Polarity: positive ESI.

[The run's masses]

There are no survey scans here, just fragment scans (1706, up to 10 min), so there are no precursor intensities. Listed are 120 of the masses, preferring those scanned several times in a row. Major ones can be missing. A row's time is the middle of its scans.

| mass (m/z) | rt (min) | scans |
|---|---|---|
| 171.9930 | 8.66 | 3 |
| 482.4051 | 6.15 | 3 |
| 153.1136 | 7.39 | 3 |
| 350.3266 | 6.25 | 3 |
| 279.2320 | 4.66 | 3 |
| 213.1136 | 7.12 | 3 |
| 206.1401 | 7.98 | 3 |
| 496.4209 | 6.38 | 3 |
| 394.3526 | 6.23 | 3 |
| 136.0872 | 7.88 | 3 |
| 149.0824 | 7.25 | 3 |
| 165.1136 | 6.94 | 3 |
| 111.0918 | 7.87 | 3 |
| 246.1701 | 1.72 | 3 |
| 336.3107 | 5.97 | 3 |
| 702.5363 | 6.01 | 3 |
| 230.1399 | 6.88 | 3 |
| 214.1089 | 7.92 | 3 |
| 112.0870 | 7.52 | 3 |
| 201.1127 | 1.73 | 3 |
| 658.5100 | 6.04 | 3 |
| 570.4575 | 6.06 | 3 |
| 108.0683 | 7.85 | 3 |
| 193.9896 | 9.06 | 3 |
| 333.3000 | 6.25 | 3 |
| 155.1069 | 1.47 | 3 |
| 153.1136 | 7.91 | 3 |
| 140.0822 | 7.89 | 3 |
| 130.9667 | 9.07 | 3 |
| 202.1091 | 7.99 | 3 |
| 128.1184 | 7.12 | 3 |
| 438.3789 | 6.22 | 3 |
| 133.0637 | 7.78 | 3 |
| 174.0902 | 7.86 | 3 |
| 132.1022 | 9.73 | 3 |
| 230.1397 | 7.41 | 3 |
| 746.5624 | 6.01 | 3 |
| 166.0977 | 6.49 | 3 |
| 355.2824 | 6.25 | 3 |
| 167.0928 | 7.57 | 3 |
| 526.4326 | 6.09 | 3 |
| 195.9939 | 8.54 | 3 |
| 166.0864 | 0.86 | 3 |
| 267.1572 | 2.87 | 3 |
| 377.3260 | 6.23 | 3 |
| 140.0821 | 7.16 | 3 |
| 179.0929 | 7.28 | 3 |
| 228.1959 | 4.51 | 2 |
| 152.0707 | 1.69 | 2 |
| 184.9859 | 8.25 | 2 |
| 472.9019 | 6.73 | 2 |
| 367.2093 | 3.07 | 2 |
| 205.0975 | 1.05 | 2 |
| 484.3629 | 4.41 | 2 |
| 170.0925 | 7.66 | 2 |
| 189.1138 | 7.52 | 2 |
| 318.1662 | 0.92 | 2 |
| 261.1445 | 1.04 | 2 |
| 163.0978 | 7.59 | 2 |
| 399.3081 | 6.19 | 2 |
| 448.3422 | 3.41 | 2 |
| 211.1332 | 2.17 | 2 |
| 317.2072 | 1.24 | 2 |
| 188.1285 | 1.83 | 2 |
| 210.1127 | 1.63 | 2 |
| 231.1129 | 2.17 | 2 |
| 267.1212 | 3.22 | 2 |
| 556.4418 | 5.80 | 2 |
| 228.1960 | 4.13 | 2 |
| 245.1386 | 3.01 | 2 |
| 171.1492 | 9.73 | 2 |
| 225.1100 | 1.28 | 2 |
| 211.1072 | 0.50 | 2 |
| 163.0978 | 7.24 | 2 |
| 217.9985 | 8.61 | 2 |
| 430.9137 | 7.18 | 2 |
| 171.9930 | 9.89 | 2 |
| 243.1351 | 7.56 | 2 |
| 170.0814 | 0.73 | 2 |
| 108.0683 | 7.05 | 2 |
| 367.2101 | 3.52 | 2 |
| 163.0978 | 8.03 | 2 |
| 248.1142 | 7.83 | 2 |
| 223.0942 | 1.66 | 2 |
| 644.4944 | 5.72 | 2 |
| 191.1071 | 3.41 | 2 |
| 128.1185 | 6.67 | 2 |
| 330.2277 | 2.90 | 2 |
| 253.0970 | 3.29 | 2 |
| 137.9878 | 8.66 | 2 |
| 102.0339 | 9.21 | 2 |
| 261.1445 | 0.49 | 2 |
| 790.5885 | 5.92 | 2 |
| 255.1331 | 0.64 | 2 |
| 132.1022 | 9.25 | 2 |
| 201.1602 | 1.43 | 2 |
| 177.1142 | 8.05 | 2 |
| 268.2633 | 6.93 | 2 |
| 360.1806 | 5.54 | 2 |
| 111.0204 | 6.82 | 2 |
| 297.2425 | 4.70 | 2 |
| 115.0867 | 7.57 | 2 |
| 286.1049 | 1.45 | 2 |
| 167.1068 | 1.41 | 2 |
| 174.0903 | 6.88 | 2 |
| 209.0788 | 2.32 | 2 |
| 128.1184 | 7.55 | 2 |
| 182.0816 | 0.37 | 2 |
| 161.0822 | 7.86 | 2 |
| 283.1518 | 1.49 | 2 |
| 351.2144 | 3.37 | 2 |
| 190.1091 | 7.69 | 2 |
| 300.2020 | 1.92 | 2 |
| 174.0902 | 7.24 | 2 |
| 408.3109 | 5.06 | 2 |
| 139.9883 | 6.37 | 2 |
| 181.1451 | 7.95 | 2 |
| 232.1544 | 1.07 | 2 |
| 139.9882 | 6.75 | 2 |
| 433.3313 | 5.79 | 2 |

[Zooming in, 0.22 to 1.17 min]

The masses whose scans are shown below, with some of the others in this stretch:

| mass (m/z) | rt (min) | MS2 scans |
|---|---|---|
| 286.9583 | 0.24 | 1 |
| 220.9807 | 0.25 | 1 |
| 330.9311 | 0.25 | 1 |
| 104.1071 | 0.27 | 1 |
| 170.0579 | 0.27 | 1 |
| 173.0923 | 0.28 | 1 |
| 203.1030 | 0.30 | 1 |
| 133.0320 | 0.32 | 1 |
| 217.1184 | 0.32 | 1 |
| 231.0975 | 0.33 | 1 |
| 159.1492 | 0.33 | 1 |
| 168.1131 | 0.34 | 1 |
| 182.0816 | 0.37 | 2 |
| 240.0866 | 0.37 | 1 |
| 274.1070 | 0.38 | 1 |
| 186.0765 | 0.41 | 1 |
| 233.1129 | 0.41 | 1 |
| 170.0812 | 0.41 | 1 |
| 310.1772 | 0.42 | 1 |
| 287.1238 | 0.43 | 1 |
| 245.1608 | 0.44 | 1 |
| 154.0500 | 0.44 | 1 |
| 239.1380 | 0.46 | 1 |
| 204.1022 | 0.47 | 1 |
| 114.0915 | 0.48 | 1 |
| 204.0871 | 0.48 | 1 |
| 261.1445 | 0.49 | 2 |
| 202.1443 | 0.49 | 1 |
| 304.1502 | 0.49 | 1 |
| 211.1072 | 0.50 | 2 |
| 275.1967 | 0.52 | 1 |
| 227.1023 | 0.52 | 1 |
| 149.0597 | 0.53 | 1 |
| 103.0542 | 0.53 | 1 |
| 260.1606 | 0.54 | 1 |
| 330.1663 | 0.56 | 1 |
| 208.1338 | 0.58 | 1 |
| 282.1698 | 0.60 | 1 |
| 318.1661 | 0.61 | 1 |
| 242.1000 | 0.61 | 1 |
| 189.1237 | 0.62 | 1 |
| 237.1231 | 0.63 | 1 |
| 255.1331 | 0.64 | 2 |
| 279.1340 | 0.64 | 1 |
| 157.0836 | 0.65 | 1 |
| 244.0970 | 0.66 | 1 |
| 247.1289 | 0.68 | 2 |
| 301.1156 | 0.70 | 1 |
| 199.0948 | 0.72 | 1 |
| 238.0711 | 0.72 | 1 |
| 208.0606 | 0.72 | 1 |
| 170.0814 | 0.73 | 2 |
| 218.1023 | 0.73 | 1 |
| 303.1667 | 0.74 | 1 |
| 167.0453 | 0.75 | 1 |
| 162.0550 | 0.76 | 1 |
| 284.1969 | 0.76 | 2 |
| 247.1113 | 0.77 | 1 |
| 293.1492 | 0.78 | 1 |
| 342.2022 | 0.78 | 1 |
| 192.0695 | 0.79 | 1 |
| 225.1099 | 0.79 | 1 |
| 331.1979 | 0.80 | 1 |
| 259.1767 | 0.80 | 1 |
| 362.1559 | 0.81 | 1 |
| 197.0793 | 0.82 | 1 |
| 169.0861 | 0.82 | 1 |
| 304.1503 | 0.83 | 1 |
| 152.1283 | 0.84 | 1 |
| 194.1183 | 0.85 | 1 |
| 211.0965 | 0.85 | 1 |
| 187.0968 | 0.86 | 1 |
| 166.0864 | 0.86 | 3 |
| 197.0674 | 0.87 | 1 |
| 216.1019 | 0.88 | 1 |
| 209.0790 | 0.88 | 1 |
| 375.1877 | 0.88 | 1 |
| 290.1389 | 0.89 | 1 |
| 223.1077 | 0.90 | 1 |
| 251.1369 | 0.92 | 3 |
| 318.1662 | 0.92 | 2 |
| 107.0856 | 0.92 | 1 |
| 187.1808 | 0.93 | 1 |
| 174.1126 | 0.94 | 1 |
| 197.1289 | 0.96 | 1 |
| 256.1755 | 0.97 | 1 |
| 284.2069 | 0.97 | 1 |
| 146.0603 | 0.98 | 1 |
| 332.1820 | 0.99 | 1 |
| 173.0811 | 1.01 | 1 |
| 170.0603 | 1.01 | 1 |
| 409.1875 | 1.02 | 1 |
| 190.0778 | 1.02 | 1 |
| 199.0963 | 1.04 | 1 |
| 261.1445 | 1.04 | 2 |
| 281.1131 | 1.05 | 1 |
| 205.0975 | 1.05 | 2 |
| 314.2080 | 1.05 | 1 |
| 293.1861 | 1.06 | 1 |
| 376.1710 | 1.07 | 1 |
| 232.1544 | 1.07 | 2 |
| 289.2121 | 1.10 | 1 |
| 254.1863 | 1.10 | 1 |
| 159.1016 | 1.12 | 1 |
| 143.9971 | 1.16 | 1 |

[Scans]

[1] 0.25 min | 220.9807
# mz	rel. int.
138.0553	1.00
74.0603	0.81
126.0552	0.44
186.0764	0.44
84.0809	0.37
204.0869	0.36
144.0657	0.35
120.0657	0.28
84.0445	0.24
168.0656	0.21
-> No formula scored well. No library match.

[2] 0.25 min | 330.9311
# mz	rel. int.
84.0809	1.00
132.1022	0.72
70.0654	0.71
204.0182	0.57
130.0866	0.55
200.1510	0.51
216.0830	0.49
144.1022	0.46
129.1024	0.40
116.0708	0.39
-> Fragments with one fitting formula: 130.0866 C6H12NO2+, 129.1024 C6H13N2O+, 116.0708 C5H10NO2+, 84.0809 C5H10N+, 70.0654 C4H8N+. Possible markers: 84.0809 (lysine or pipecolate immonium), 70.0654 (proline immonium). No formula scored well. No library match.

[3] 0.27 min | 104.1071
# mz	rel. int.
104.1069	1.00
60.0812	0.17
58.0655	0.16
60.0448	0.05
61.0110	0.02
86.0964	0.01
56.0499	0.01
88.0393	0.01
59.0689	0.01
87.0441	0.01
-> The ion is C5H14NO+. Class: Organonitrogen compounds.
Fragment ions:
m/z 104.1069 precursor
m/z 86.0964 C5H12N+ (loss of H2O)
m/z 60.0812 C3H10N+ (loss of C2H4O)
m/z 60.0448 C2H6NO+ (loss of C3H8)
m/z 58.0655 C3H8N+ (loss of C2H6O)
m/z 56.0499 C3H6N+

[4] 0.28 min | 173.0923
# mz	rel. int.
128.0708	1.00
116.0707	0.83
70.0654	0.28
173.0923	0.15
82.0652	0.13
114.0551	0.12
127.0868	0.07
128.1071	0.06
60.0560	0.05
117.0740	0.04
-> Likely formula C7H12N2O3 ([M+H]+, ion C7H13N2O3+). Class: Carboxylic acids and derivatives.
Ranked candidates for C7H12N2O3 [M+H]+:
Glycyl-L-proline, NCC(=O)N1CCCC1C(=O)O 0.47
something else 0.53
Fragment ions:
m/z 173.0923 precursor
m/z 128.0708 C6H10NO2+ (loss of CH3NO)
m/z 127.0868 C6H11N2O+ (loss of CH2O2)
m/z 116.0707 C5H10NO2+ (loss of C2H3NO)
m/z 114.0551 C5H8NO2+ (loss of C2H5NO)
m/z 82.0652 C5H8N+ (loss of C2H5NO3)
m/z 70.0654 C4H8N+ (loss of C3H5NO3)

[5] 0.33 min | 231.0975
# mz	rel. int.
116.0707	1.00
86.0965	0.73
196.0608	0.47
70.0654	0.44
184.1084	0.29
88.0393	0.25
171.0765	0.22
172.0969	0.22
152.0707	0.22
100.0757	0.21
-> Likely formula C9H14N2O5 ([M+H]+, ion C9H15N2O5+). Class: Carboxylic acids and derivatives.
Ranked candidates for C9H14N2O5 [M+H]+:
Aspartyl-proline, NC(CC(=O)O)C(=O)N1CCCC1C(=O)O 0.36
something else 0.64
Fragment ions:
m/z 196.0608 C9H10NO4+ (loss of H2O + NH3)
m/z 172.0969 C8H14NO3+ (loss of CHNO2)
m/z 171.0765 C7H11N2O3+ (loss of C2H4O2)
m/z 152.0707 C8H10NO2+ (loss of CH5NO3)
m/z 116.0707 C5H10NO2+ (loss of C4H5NO3)
m/z 100.0757 C5H10NO+ (loss of C4H5NO4)
m/z 88.0393 C3H6NO2+ (loss of C6H9NO3)
m/z 86.0965 C5H12N+ (loss of C4H3NO5)
m/z 70.0654 C4H8N+ (loss of C5H7NO5)

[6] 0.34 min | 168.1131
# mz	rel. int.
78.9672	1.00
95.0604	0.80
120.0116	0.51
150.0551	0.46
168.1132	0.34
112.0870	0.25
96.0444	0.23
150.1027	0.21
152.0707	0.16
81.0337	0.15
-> Likely formula C8H13N3O ([M+H]+, ion C8H14N3O+).

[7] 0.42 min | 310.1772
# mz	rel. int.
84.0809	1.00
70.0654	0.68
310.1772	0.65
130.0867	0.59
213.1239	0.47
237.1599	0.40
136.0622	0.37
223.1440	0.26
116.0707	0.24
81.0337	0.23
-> Candidate ion formulas, none certain: C15H24N3O4+, score 0.54. The first would be C15H23N3O4 as [M+H]+. If C15H24N3O4+: assigned ions: 237.1599 C13H21N2O2+, 223.1440 C12H19N2O2+, 213.1239 C10H17N2O3+, 130.0867 C6H12NO2+, 116.0707 C5H10NO2+, 84.0809 C5H10N+, 81.0337 C5H5O+, 70.0654 C4H8N+. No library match.

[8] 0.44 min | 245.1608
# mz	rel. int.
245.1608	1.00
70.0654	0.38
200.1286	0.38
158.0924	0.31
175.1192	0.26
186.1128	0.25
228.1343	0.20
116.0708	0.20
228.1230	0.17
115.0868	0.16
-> Formula C10H20N4O3, ion [M+H]+. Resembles C4:0 N-Acyl Arginine (CCCC(=O)NC(CCCN=C(N)N)C(=O)O) but not peak for peak; possibly an isomer.
Fragment ions:
m/z 245.1608 precursor
m/z 228.1343 C10H18N3O3+ (loss of NH3)
m/z 186.1128 C9H16NO3+ (loss of CH5N3)
m/z 175.1192 C6H15N4O2+ (loss of C4H6O)
m/z 158.0924 C6H12N3O2+ (loss of C4H9NO)
m/z 116.0708 C5H10NO2+ (loss of C5H11N3O)
m/z 115.0868 C5H11N2O+ (loss of C5H10N2O2)
m/z 70.0654 C4H8N+ (loss of C6H13N3O3)

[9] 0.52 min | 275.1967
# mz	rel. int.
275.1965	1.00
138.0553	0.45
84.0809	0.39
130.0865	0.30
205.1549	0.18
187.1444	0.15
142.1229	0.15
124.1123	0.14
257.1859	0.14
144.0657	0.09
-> Likely formula C13H26N2O4 ([M+H]+, ion C13H27N2O4+). Class: Carboxylic acids and derivatives.
Fragment ions:
m/z 275.1965 precursor
m/z 257.1859 C13H25N2O3+ (loss of H2O)
m/z 205.1549 C9H21N2O3+ (loss of C4H6O)
m/z 187.1444 C9H19N2O2+ (loss of C4H8O2)
m/z 144.0657 C6H10NO3+ (loss of C7H17NO)
m/z 142.1229 C8H16NO+ (loss of C5H11NO3)
m/z 138.0553 C7H8NO2+
m/z 130.0865 C6H12NO2+ (loss of C7H15NO2)
m/z 124.1123 C8H14N+ (loss of C5H13NO4)
m/z 84.0809 C5H10N+ (loss of C8H17NO4)

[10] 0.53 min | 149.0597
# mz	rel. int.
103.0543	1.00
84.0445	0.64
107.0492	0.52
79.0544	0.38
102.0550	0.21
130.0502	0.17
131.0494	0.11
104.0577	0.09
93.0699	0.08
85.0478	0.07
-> Likely formula C9H8O2 ([M+H]+, ion C9H9O2+).
Fragment ions:
m/z 131.0494 C9H7O+ (loss of H2O)
m/z 107.0492 C7H7O+ (loss of C2H2O)
m/z 103.0543 C8H7+ (loss of CH2O2)
m/z 93.0699 C7H9+ (loss of C2O2)
m/z 79.0544 C6H7+ (loss of C3H2O2)

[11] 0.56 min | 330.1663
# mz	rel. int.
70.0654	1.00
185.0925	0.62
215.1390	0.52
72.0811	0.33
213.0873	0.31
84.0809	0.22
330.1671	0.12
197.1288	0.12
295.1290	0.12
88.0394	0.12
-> [M+H]+ of C14H23N3O6; a weak lead is Asp-Pro-Val, CC(C)C(NC(=O)C1CCCN1C(=O)C(N)CC(=O)O)C(=O)O or something close to it. Class: Carboxylic acids and derivatives.
Fragment ions:
m/z 330.1671 precursor
m/z 295.1290 C14H19N2O5+ (loss of H2O + NH3)
m/z 215.1390 C10H19N2O3+ (loss of C4H5NO3)
m/z 213.0873 C9H13N2O4+ (loss of C5H11NO2)
m/z 197.1288 C10H17N2O2+ (loss of C4H7NO4)
m/z 185.0925 C8H13N2O3+ (loss of C6H11NO3)
m/z 88.0394 C3H6NO2+
m/z 84.0809 C5H10N+
m/z 72.0811 C4H10N+
m/z 70.0654 C4H8N+

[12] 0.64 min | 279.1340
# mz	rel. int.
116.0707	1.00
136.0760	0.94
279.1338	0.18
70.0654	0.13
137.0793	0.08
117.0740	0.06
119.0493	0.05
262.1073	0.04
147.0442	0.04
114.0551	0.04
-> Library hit: tyrosyl-proline; C14H18N2O4; [M+H]+; NC(Cc1ccc(O)cc1)C(=O)N1CCCC1C(=O)O. Stereochemistry is not determined. (Organic acids and derivatives / Carboxylic acids and derivatives).
Fragment ions:
m/z 279.1338 precursor
m/z 262.1073 C14H16NO4+ (loss of NH3)
m/z 147.0442 C9H7O2+ (loss of C5H12N2O2)
m/z 136.0760 C8H10NO+ tyrosine immonium
m/z 119.0493 C8H7O+ (loss of C6H12N2O3)
m/z 116.0707 C5H10NO2+ (*N1CCCC1C(=O)O)
m/z 114.0551 C5H8NO2+ (*N1CCCC1C(=O)O)
m/z 70.0654 C4H8N+ pyrrolinium (proline/pyrrolidine immonium)

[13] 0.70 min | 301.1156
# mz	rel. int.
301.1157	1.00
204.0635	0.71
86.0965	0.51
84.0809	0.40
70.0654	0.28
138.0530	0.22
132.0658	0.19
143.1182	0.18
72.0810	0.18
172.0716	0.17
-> Comes out with scan 12, and the two masses fit one molecule, C14H18N2O4, as [M+H]+ there and [M+Na]+ here. So this ion is probably C14H18N2NaO4+.
Fragment ions:
m/z 301.1157 precursor
m/z 204.0635 C9H11NNaO3+ (loss of C5H7NO)
m/z 143.1182 C7H15N2O+ (loss of C7H3NaO3)
m/z 138.0530 C5H9NNaO2+ (loss of C9H9NO2)
m/z 132.0658 C5H10NO3+ (loss of C9H8NNaO)
m/z 86.0965 C5H12N+
m/z 84.0809 C5H10N+
m/z 72.0810 C4H10N+
m/z 70.0654 C4H8N+

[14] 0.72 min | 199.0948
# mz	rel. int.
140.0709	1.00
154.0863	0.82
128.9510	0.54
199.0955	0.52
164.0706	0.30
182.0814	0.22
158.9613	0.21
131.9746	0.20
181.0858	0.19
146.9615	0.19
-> Fragments with one fitting formula: 154.0863 C8H12NO2+, 140.0709 C7H10NO2+. No formula scored well. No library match.

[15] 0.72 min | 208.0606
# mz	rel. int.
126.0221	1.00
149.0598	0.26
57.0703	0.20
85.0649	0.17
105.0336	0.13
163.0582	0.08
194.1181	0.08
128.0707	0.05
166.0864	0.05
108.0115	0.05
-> The ion is C10H10NO4+. A better scan would help confirm this. Much of the strong signal is not assigned to this ion.

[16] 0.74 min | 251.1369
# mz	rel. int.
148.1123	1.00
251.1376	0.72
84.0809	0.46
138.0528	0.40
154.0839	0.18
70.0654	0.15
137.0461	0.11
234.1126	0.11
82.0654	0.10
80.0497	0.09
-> Likely formula C11H20N2O3 ([M+Na]+, ion C11H20N2NaO3+). Class: Carboxylic acids and derivatives. Another ion of the same compound would help confirm this.
Fragment ions:
m/z 251.1376 precursor
m/z 154.0839 C6H13NNaO2+ (loss of C5H7NO)
m/z 148.1123 C10H14N+
m/z 138.0528 C5H9NNaO2+ (loss of C6H11NO)
m/z 84.0809 C5H10N+ (loss of C6H10NNaO3)
m/z 82.0654 C5H8N+ (loss of C6H12NNaO3)
m/z 80.0497 C5H6N+ (loss of C6H14NNaO3)
m/z 70.0654 C4H8N+ (loss of C7H12NNaO3)

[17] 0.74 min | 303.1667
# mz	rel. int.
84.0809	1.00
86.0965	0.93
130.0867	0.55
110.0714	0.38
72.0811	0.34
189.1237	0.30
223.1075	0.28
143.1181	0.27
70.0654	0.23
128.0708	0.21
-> Likely formula C12H22N4O5 ([M+H]+, ion C12H23N4O5+). A better scan would help confirm this.
Ranked candidates for C12H22N4O5 [M+H]+:
Asn-Gly-Ile, CCC(C)C(NC(=O)CNC(=O)C(N)CC(N)=O)C(=O)O 0.09
Asn-Gly-Leu, CC(C)CC(NC(=O)CNC(=O)C(N)CC(N)=O)C(=O)O 0.05
something else 0.86
Fragment ions:
m/z 223.1075 C11H15N2O3+
m/z 189.1237 C8H17N2O3+ (loss of C4H6N2O2)
m/z 143.1181 C7H15N2O+ (loss of C5H8N2O4)
m/z 130.0867 C6H12NO2+ (loss of C6H11N3O3)
m/z 128.0708 C6H10NO2+ (loss of C6H13N3O3)
m/z 110.0714 C5H8N3+ (loss of C7H15NO5)
m/z 86.0965 C5H12N+
m/z 84.0809 C5H10N+
m/z 72.0811 C4H10N+
m/z 70.0654 C4H8N+

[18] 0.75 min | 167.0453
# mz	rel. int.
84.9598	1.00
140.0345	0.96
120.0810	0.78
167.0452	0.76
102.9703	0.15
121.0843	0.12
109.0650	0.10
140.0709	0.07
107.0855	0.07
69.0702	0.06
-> Likely formula C7H6N2O3 ([M+H]+, ion C7H7N2O3+). Much of the strong signal is not assigned to this ion.

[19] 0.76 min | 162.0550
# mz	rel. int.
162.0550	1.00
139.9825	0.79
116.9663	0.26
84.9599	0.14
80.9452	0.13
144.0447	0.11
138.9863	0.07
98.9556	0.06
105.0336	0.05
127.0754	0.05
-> Tentative composition C9H8NO2+. Much of the strong signal is not assigned to this ion.

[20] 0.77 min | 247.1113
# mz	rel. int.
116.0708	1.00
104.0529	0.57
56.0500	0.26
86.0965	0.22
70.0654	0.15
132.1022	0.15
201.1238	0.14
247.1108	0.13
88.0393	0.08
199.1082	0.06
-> Likely Methionylproline, CSCCC(N)C(=O)N1CCCC1C(=O)O or a close isomer (C10H18N2O3S, [M+H]+). Class: Carboxylic acids and derivatives.
Fragment ions:
m/z 247.1108 precursor
m/z 201.1238 C9H17N2O3+ (loss of CH2S)
m/z 199.1082 C9H15N2O3+ (loss of CH4S)
m/z 132.1022 C6H14NO2+ (loss of C4H5NOS)
m/z 116.0708 C5H10NO2+ (loss of C5H9NOS)
m/z 104.0529 C4H10NS+ (loss of C6H9NO3)
m/z 88.0393 C3H6NO2+ (loss of C7H13NOS)
m/z 86.0965 C5H12N+ (loss of C5H7NO3S)
m/z 70.0654 C4H8N+ (loss of C6H11NO3S)
m/z 56.0500 C3H6N+ (loss of C7H13NO3S)

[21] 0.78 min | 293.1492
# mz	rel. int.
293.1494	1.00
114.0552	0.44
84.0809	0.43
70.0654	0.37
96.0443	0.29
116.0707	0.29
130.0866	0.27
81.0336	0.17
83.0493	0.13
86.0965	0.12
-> Likely formula C15H20N2O4 ([M+H]+, ion C15H21N2O4+). A better scan would help confirm this.
Fragment ions:
m/z 293.1494 precursor
m/z 130.0866 C6H12NO2+ (loss of C9H9NO2)
m/z 116.0707 C5H10NO2+ (loss of C10H11NO2)
m/z 114.0552 C5H8NO2+ (loss of C10H13NO2)
m/z 96.0443 C5H6NO+ (loss of C10H15NO3)
m/z 86.0965 C5H12N+
m/z 84.0809 C5H10N+
m/z 83.0493 C5H7O+
m/z 81.0336 C5H5O+
m/z 70.0654 C4H8N+

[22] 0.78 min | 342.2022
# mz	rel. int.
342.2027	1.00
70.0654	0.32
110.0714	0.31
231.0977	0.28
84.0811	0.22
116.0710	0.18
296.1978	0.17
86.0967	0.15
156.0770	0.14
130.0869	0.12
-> Tentative composition C16H28N3O5+. Another ion of the same compound would help confirm this.
Fragment ions:
m/z 342.2027 precursor
m/z 296.1978 C15H26N3O3+ (loss of CH2O2)
m/z 231.0977 C9H15N2O5+ (loss of C7H13N)
m/z 156.0770 C6H10N3O2+ (loss of C10H18O3)
m/z 130.0869 C6H12NO2+
m/z 116.0710 C5H10NO2+
m/z 110.0714 C5H8N3+
m/z 86.0967 C5H12N+
m/z 84.0811 C5H10N+
m/z 70.0654 C4H8N+

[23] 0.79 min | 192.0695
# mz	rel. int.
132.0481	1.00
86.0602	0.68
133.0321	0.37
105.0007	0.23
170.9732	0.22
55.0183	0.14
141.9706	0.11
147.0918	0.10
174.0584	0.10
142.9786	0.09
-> [M+H]+ of C7H13NO3S, probably 3-(2-acetamidoethylsulfanyl)propanoic acid, CC(=O)NCCSCCC(=O)O.
Ranked candidates for C7H13NO3S [M+H]+:
3-(2-acetamidoethylsulfanyl)propanoic acid, CC(=O)NCCSCCC(=O)O 0.71
something else 0.29
Fragment ions:
m/z 174.0584 C7H12NO2S+ (loss of H2O)
m/z 133.0321 C5H9O2S+ (*CCSCCC(=O)O)
m/z 132.0481 C5H10NOS+ (*CSCCNC(C)=O)
m/z 105.0007 C3H5O2S+ (loss of C4H9NO)
m/z 86.0602 C4H8NO+ (*CCNC(C)=O)
m/z 55.0183 C3H3O+ (loss of C4H11NO2S)

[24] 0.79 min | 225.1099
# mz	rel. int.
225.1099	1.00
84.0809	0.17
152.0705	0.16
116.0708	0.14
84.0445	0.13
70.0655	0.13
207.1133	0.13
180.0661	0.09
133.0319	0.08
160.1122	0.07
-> Fragments with one fitting formula: 160.1122 C11H14N+, 152.0705 C8H10NO2+, 116.0708 C5H10NO2+, 84.0809 C5H10N+, 70.0655 C4H8N+. Possible markers: 84.0809 (lysine or pipecolate immonium), 70.0655 (proline immonium). No formula scored well. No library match.

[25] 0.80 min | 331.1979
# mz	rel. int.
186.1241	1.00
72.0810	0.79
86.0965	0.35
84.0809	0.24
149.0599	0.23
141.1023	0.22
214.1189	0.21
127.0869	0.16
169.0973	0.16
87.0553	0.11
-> [M+H]+ of C14H26N4O5; a weak lead is Asn-Val-Val, CC(C)C(NC(=O)C(NC(=O)C(N)CC(N)=O)C(C)C)C(=O)O or something close to it. Class: Polypeptides.
Ranked candidates for C14H26N4O5 [M+H]+:
Asn-Val-Val, CC(C)C(NC(=O)C(NC(=O)C(N)CC(N)=O)C(C)C)C(=O)O 0.37
something else 0.63
Fragment ions:
m/z 214.1189 C9H16N3O3+ (loss of C5H11NO2)
m/z 186.1241 C8H16N3O2+ (loss of C6H11NO3)
m/z 169.0973 C8H13N2O2+ (loss of C6H14N2O3)
m/z 149.0599 C9H9O2+
m/z 141.1023 C7H13N2O+ (loss of C7H14N2O4)
m/z 127.0869 C6H11N2O+
m/z 87.0553 C3H7N2O+
m/z 86.0965 C5H12N+
m/z 84.0809 C5H10N+
m/z 72.0810 C4H10N+

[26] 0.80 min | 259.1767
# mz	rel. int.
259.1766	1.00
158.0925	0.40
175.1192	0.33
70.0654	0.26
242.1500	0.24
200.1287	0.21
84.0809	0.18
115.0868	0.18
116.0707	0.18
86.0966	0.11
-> Putatively Arg-C5:0 (C11H22N4O3, [M+H]+): N(C(=O)CCCC)C(CCCNC(=N)N)C(=O)O A positional isomer or stereoisomer could give the same spectrum.
Fragment ions:
m/z 259.1766 precursor
m/z 242.1500 C11H20N3O3+ (loss of NH3)
m/z 200.1287 C10H18NO3+ (*CCCC(NC(=O)CCCC)C(=O)O)
m/z 175.1192 C6H15N4O2+ (*NC(CCCNC(=N)N)C(=O)O)
m/z 158.0925 C6H12N3O2+ (*C(CCCNC(=N)N)C(=O)O)
m/z 116.0707 C5H10NO2+ (loss of C6H13N3O)
m/z 115.0868 C5H11N2O+ (loss of C6H12N2O2)
m/z 86.0966 C5H12N+ (loss of C6H11N3O3)
m/z 70.0654 C4H8N+ (loss of C7H15N3O3)

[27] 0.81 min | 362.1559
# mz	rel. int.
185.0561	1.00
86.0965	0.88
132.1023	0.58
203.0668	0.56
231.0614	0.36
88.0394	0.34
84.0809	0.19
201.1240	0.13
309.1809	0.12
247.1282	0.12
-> Likely formula C14H23N3O8 ([M+H]+, ion C14H24N3O8+). Class: Polypeptides.
Ranked candidates for C14H23N3O8 [M+H]+:
Asp-Asp-Leu, CC(C)CC(NC(=O)C(CC(=O)O)NC(=O)C(N)CC(=O)O)C(=O)O 0.06
Asp-Asp-Ile, CCC(C)C(NC(=O)C(CC(=O)O)NC(=O)C(N)CC(=O)O)C(=O)O 0.05
something else 0.89
Fragment ions:
m/z 247.1282 C10H19N2O5+ (loss of C4H5NO3)
m/z 231.0614 C8H11N2O6+ (loss of C6H13NO2)
m/z 203.0668 C7H11N2O5+ (loss of C7H13NO3)
m/z 201.1240 C9H17N2O3+ (loss of C5H7NO5)
m/z 185.0561 C7H9N2O4+ (loss of C7H15NO4)
m/z 132.1023 C6H14NO2+
m/z 88.0394 C3H6NO2+
m/z 86.0965 C5H12N+
m/z 84.0809 C5H10N+

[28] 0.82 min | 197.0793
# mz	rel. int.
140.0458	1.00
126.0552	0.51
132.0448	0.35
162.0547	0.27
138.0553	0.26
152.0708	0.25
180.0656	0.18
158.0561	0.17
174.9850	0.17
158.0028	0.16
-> Fragments with one fitting formula: 152.0708 C8H10NO2+, 140.0458 C5H6N3O2+, 138.0553 C7H8NO2+, 126.0552 C6H8NO2+. No formula scored well. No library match.

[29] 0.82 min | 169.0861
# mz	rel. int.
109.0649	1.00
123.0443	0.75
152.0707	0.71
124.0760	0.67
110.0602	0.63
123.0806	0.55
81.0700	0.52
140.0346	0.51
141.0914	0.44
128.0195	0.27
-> Precursor loses CO to 141.0914, CH2O2 to 123.0806, C2H6O to 123.0443, C2H4O2 to 109.0649. Fragments with one fitting formula: 141.0914 C8H13O2+, 124.0760 C7H10NO+, 123.0806 C8H11O+, 123.0443 C7H7O2+, 110.0602 C6H8NO+, 109.0649 C7H9O+, 81.0700 C6H9+. No formula scored well. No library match.

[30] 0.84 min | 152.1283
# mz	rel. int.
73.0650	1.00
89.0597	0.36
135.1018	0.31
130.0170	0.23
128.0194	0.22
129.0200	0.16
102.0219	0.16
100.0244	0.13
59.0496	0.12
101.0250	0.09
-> Tentatively 2-(2-Ethoxyethoxy)ethanol, CCOCCOCCO (C6H14O3, [M+NH4]+). Class: Organooxygen compounds.
Ranked candidates for C6H14O3 [M+NH4]+:
2-(2-Ethoxyethoxy)ethanol, CCOCCOCCO 0.69
something else 0.31
Fragment ions:
m/z 135.1018 C6H15O3+ (loss of NH3)
m/z 89.0597 C4H9O2+
m/z 73.0650 C4H9O+
m/z 59.0496 C3H7O+

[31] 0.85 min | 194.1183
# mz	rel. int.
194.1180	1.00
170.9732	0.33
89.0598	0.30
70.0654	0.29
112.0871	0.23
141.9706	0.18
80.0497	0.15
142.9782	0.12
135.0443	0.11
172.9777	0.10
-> Tentative composition C11H16NO2+. A better scan would help confirm this.

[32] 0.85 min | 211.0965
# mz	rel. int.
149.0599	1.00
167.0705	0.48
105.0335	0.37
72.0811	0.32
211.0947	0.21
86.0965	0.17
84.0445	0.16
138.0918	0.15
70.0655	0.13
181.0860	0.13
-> Precursor loses CH2O to 181.0860. Fragments with one fitting formula: 138.0918 C8H12NO+, 72.0811 C4H10N+, 70.0655 C4H8N+. No formula scored well. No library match.

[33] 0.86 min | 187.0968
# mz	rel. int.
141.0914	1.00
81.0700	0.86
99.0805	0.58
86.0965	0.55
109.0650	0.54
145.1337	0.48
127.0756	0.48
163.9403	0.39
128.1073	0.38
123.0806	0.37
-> Precursor loses CH2O2 to 141.0914, C2H4O2 to 127.0756, CH2O2 + H2O to 123.0806. Fragments with one fitting formula: 141.0914 C8H13O2+, 127.0756 C7H11O2+, 123.0806 C8H11O+, 109.0650 C7H9O+, 99.0805 C6H11O+, 81.0700 C6H9+. No formula scored well. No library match.

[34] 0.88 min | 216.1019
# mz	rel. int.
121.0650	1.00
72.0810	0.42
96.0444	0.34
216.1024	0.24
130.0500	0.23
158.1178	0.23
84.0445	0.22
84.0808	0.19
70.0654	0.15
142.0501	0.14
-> Likely formula C13H13NO2 ([M+H]+, ion C13H14NO2+).
Fragment ions:
m/z 216.1024 precursor
m/z 121.0650 C8H9O+ (loss of C5H5NO)
m/z 96.0444 C5H6NO+ (loss of C8H8O)
m/z 84.0808 C5H10N+ (loss of C8H4O2)
m/z 84.0445 C4H6NO+ (loss of C9H8O)
m/z 70.0654 C4H8N+ (loss of C9H6O2)

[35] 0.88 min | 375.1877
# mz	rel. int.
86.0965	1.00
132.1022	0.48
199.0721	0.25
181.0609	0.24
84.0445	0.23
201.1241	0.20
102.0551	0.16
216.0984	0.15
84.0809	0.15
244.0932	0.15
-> Likely formula C15H26N4O7 ([M+H]+, ion C15H27N4O7+).
Ranked candidates for C15H26N4O7 [M+H]+:
Asn-Glu-Ile, CCC(C)C(NC(=O)C(CCC(=O)O)NC(=O)C(N)CC(N)=O)C(=O)O 0.09
Asn-Glu-Leu, CC(C)CC(NC(=O)C(CCC(=O)O)NC(=O)C(N)CC(N)=O)C(=O)O 0.06
something else 0.85
Fragment ions:
m/z 244.0932 C9H14N3O5+ (loss of C6H13NO2)
m/z 216.0984 C8H14N3O4+ (loss of C7H13NO3)
m/z 201.1241 C9H17N2O3+ (loss of C6H10N2O4)
m/z 199.0721 C8H11N2O4+ (loss of C7H16N2O3)
m/z 181.0609 C8H9N2O3+ (loss of C7H18N2O4)
m/z 132.1022 C6H14NO2+
m/z 102.0551 C4H8NO2+
m/z 86.0965 C5H12N+
m/z 84.0809 C5H10N+
m/z 84.0445 C4H6NO+

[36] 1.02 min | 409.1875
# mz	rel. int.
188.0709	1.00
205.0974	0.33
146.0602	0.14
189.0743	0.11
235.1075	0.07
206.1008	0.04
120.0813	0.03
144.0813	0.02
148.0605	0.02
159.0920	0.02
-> The ion is C22H25N4O4+. Class: Indoles and derivatives.
Fragment ions:
m/z 235.1075 C12H15N2O3+ (loss of C10H10N2O)
m/z 205.0974 C11H13N2O2+
m/z 188.0709 C11H10NO2+
m/z 146.0602 C9H8NO+

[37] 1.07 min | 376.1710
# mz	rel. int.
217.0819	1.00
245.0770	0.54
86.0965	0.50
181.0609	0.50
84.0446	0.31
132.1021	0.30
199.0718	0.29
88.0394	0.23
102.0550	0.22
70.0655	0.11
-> Likely formula C15H25N3O8 ([M+H]+, ion C15H26N3O8+). Class: Polypeptides.
Ranked candidates for C15H25N3O8 [M+H]+:
Asp-Glu-Leu, CC(C)CC(NC(=O)C(CCC(=O)O)NC(=O)C(N)CC(=O)O)C(=O)O 0.10
Asp-Glu-Ile, CCC(C)C(NC(=O)C(CCC(=O)O)NC(=O)C(N)CC(=O)O)C(=O)O 0.07
Glu-Asp-Ile, CCC(C)C(NC(=O)C(CC(=O)O)NC(=O)C(N)CCC(=O)O)C(=O)O 0.04
something else 0.79
Fragment ions:
m/z 245.0770 C9H13N2O6+ (loss of C6H13NO2)
m/z 217.0819 C8H13N2O5+ (loss of C7H13NO3)
m/z 199.0718 C8H11N2O4+ (loss of C7H15NO4)
m/z 181.0609 C8H9N2O3+ (loss of C7H17NO5)
m/z 132.1021 C6H14NO2+
m/z 102.0550 C4H8NO2+
m/z 88.0394 C3H6NO2+
m/z 86.0965 C5H12N+
m/z 84.0446 C4H6NO+
m/z 70.0655 C4H8N+

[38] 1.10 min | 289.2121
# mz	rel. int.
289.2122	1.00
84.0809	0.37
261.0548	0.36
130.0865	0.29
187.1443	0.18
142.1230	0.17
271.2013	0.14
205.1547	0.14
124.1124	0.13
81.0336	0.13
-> Likely formula C14H28N2O4 ([M+H]+, ion C14H29N2O4+).
Fragment ions:
m/z 289.2122 precursor
m/z 271.2013 C14H27N2O3+ (loss of H2O)
m/z 205.1547 C9H21N2O3+ (loss of C5H8O)
m/z 187.1443 C9H19N2O2+ (loss of C5H10O2)
m/z 142.1230 C8H16NO+ (loss of C6H13NO3)
m/z 130.0865 C6H12NO2+ (loss of C8H17NO2)
m/z 124.1124 C8H14N+ (loss of C6H15NO4)
m/z 84.0809 C5H10N+
m/z 81.0336 C5H5O+

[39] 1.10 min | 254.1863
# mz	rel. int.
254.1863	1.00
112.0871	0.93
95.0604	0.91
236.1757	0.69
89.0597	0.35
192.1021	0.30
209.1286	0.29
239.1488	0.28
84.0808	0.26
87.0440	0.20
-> Likely formula C13H23N3O2 ([M+H]+, ion C13H24N3O2+). Class: Fatty Acyls.
Fragment ions:
m/z 254.1863 precursor
m/z 236.1757 C13H22N3O+ (loss of H2O)
m/z 209.1286 C11H17N2O2+ (loss of C2H7N)
m/z 112.0871 C5H10N3+ (loss of C8H14O2)
m/z 95.0604 C5H7N2+ (loss of C8H17NO2)
m/z 87.0440 C4H7O2+ (loss of C9H17N3)
m/z 84.0808 C5H10N+ (loss of C8H14N2O2)

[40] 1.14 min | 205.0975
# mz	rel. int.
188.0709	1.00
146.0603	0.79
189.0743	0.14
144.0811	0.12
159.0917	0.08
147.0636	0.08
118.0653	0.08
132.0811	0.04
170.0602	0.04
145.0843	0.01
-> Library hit: Tryptophan; C11H12N2O2; [M+H]+; NC(Cc1c[nH]c2ccccc12)C(=O)O. Alternative with the same formula: O=C(O)CNCc1c[nH]c2ccccc12. Belongs to Organoheterocyclic compounds > Indoles and derivatives.
Fragment ions:
m/z 188.0709 C11H10NO2+ (loss of NH3)
m/z 170.0602 C11H8NO+ (loss of H2O + NH3)
m/z 159.0917 C10H11N2+ (loss of CH2O2)
m/z 146.0603 C9H8NO+ (loss of C2H5NO)
m/z 144.0811 C10H10N+ (loss of CH3NO2)
m/z 132.0811 C9H10N+ (loss of C2H3NO2)
m/z 118.0653 C8H8N+ (loss of C3H5NO2)

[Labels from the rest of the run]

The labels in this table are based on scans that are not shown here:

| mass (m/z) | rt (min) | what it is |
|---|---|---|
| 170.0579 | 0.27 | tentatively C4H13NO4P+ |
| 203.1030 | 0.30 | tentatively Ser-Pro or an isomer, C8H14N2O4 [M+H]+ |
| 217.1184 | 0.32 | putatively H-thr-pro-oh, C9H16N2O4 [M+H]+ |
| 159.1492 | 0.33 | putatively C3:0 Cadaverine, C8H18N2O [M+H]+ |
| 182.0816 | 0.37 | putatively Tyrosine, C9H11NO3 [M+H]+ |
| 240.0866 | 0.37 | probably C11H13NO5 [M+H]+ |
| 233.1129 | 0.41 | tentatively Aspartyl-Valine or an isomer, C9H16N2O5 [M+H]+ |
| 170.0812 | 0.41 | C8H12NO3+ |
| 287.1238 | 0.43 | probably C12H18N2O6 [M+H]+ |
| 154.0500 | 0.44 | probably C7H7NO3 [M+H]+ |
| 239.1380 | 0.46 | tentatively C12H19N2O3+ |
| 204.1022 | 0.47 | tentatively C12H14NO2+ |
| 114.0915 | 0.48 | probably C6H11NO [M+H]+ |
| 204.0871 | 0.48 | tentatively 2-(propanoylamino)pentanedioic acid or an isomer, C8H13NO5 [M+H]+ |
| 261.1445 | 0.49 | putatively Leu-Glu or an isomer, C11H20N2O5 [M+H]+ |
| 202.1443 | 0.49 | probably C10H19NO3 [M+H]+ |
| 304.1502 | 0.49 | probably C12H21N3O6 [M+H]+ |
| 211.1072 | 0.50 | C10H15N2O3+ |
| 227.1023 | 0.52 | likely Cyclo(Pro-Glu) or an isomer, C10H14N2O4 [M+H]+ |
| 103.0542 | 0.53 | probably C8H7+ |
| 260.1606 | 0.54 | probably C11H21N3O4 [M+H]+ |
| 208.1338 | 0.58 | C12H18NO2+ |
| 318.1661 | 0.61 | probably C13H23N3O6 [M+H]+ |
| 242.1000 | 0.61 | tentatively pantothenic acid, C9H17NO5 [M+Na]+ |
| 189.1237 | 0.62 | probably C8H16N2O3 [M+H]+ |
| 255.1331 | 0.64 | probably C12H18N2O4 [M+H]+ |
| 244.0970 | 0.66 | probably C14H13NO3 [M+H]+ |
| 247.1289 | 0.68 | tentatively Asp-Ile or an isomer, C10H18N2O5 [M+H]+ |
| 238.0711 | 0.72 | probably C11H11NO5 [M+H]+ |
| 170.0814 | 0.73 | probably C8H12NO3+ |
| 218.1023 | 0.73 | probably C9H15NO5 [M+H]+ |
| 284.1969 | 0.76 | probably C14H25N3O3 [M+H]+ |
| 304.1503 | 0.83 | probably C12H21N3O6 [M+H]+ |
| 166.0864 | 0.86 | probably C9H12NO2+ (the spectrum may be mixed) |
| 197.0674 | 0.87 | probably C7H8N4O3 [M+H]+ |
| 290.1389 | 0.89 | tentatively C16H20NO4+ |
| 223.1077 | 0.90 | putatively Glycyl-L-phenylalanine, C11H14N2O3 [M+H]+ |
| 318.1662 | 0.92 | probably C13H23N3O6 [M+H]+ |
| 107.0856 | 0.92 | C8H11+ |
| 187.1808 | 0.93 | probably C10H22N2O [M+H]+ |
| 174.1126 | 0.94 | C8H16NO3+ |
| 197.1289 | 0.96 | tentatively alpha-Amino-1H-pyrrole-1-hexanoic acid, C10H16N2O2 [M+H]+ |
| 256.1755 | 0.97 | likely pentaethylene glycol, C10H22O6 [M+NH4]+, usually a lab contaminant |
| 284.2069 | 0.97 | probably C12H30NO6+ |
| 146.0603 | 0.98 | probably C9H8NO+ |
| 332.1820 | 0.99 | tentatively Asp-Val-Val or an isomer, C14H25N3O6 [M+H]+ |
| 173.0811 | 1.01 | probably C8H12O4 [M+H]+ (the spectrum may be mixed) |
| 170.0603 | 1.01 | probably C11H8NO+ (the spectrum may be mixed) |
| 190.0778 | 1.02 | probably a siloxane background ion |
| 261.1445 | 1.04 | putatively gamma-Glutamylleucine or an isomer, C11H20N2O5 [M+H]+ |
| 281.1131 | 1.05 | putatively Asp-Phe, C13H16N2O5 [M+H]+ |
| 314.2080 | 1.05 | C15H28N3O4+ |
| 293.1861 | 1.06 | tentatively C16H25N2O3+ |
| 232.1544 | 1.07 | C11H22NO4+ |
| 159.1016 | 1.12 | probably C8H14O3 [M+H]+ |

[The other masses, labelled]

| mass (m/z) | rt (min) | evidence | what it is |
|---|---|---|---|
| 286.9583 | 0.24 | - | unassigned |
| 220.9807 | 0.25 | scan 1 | unassigned |
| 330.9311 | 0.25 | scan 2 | unassigned |
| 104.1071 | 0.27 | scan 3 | C5H14NO+ |
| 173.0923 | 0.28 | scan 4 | probably C7H12N2O3 [M+H]+ |
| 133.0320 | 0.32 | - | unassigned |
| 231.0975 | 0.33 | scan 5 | probably C9H14N2O5 [M+H]+ |
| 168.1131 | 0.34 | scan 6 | probably C8H13N3O [M+H]+ |
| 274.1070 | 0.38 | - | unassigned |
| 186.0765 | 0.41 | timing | probably [M+H-H2O]+ of the molecule that gives 204.0871 (tentatively 2-(propanoylamino)pentanedioic acid or an isomer) |
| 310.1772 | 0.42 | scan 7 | unassigned |
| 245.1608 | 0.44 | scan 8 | tentatively C4:0 N-Acyl Arginine or an isomer, C10H20N4O3 [M+H]+ |
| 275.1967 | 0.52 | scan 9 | probably C13H26N2O4 [M+H]+ |
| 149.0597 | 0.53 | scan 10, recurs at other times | probably C9H8O2 [M+H]+ (perhaps background, or a peak's tail) |
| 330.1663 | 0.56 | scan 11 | tentatively Asp-Pro-Val or an isomer, C14H23N3O6 [M+H]+ |
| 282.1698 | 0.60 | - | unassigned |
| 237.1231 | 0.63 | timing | probably [M+H-H2O]+ of the molecule that gives 255.1331 (C12H18N2O4) |
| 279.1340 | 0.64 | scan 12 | putatively tyrosyl-proline, C14H18N2O4 [M+H]+ |
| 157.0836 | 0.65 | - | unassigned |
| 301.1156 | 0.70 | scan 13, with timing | probably [M+Na]+ of the molecule that gives 279.1340 (putatively tyrosyl-proline) |
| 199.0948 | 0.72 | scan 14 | unassigned |
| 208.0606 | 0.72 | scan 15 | probably C10H10NO4+ (the spectrum may be mixed) |
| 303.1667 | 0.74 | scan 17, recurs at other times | probably C12H22N4O5 [M+H]+ (perhaps background, or a peak's tail) |
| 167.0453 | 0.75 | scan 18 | probably C7H6N2O3 [M+H]+ (the spectrum may be mixed) |
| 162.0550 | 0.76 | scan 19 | tentatively C9H8NO2+ (the spectrum may be mixed) |
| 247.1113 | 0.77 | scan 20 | likely Methionylproline or an isomer, C10H18N2O3S [M+H]+ |
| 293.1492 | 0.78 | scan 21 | probably C15H20N2O4 [M+H]+ |
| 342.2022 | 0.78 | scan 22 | tentatively C16H28N3O5+ |
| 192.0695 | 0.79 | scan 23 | likely 3-(2-acetamidoethylsulfanyl)propanoic acid, C7H13NO3S [M+H]+ |
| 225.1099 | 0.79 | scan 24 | unassigned |
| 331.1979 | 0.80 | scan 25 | tentatively Asn-Val-Val or an isomer, C14H26N4O5 [M+H]+ |
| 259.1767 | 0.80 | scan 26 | putatively Arg-C5:0, C11H22N4O3 [M+H]+ |
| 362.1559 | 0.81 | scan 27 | probably C14H23N3O8 [M+H]+ |
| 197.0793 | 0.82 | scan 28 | unassigned |
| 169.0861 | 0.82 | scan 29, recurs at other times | unassigned (perhaps background, or a peak's tail) |
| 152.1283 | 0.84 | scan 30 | tentatively 2-(2-Ethoxyethoxy)ethanol, C6H14O3 [M+NH4]+, usually a lab contaminant |
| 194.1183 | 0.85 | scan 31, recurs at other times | tentatively C11H16NO2+ (perhaps background, or a peak's tail) |
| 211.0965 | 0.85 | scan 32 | unassigned |
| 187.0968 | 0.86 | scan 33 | unassigned |
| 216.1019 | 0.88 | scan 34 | probably C13H13NO2 [M+H]+ |
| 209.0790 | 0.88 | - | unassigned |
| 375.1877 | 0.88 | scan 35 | probably C15H26N4O7 [M+H]+ |
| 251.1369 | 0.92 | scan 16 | probably C11H20N2O3 [M+Na]+ |
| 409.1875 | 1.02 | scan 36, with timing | probably [2M+H]+ of the molecule that gives 205.0975 (putatively Tryptophan or an isomer) |
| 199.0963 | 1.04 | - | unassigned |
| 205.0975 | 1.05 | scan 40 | putatively Tryptophan or an isomer, C11H12N2O2 [M+H]+ |
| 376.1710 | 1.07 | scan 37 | probably C15H25N3O8 [M+H]+ |
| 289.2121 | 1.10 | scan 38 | probably C14H28N2O4 [M+H]+ |
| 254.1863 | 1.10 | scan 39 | probably C13H23N3O2 [M+H]+ |
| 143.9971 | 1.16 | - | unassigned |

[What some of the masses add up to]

- At 0.48 min, 2 masses probably come from one molecule, tentatively 2-(propanoylamino)pentanedioic acid or an isomer (C8H13NO5): 204.0871 [M+H]+ and 186.0765 [M+H-H2O]+.
- At 0.64 min, 2 masses probably come from one molecule, C12H18N2O4: 255.1331 [M+H]+ and 237.1231 [M+H-H2O]+.
- At 0.64 min, 2 masses probably come from one molecule, putatively tyrosyl-proline (C14H18N2O4): 279.1340 [M+H]+ and 301.1156 [M+Na]+.
- At 1.05 min, 2 masses probably come from one molecule, putatively Tryptophan or an isomer (C11H12N2O2): 205.0975 [M+H]+ and 409.1875 [2M+H]+.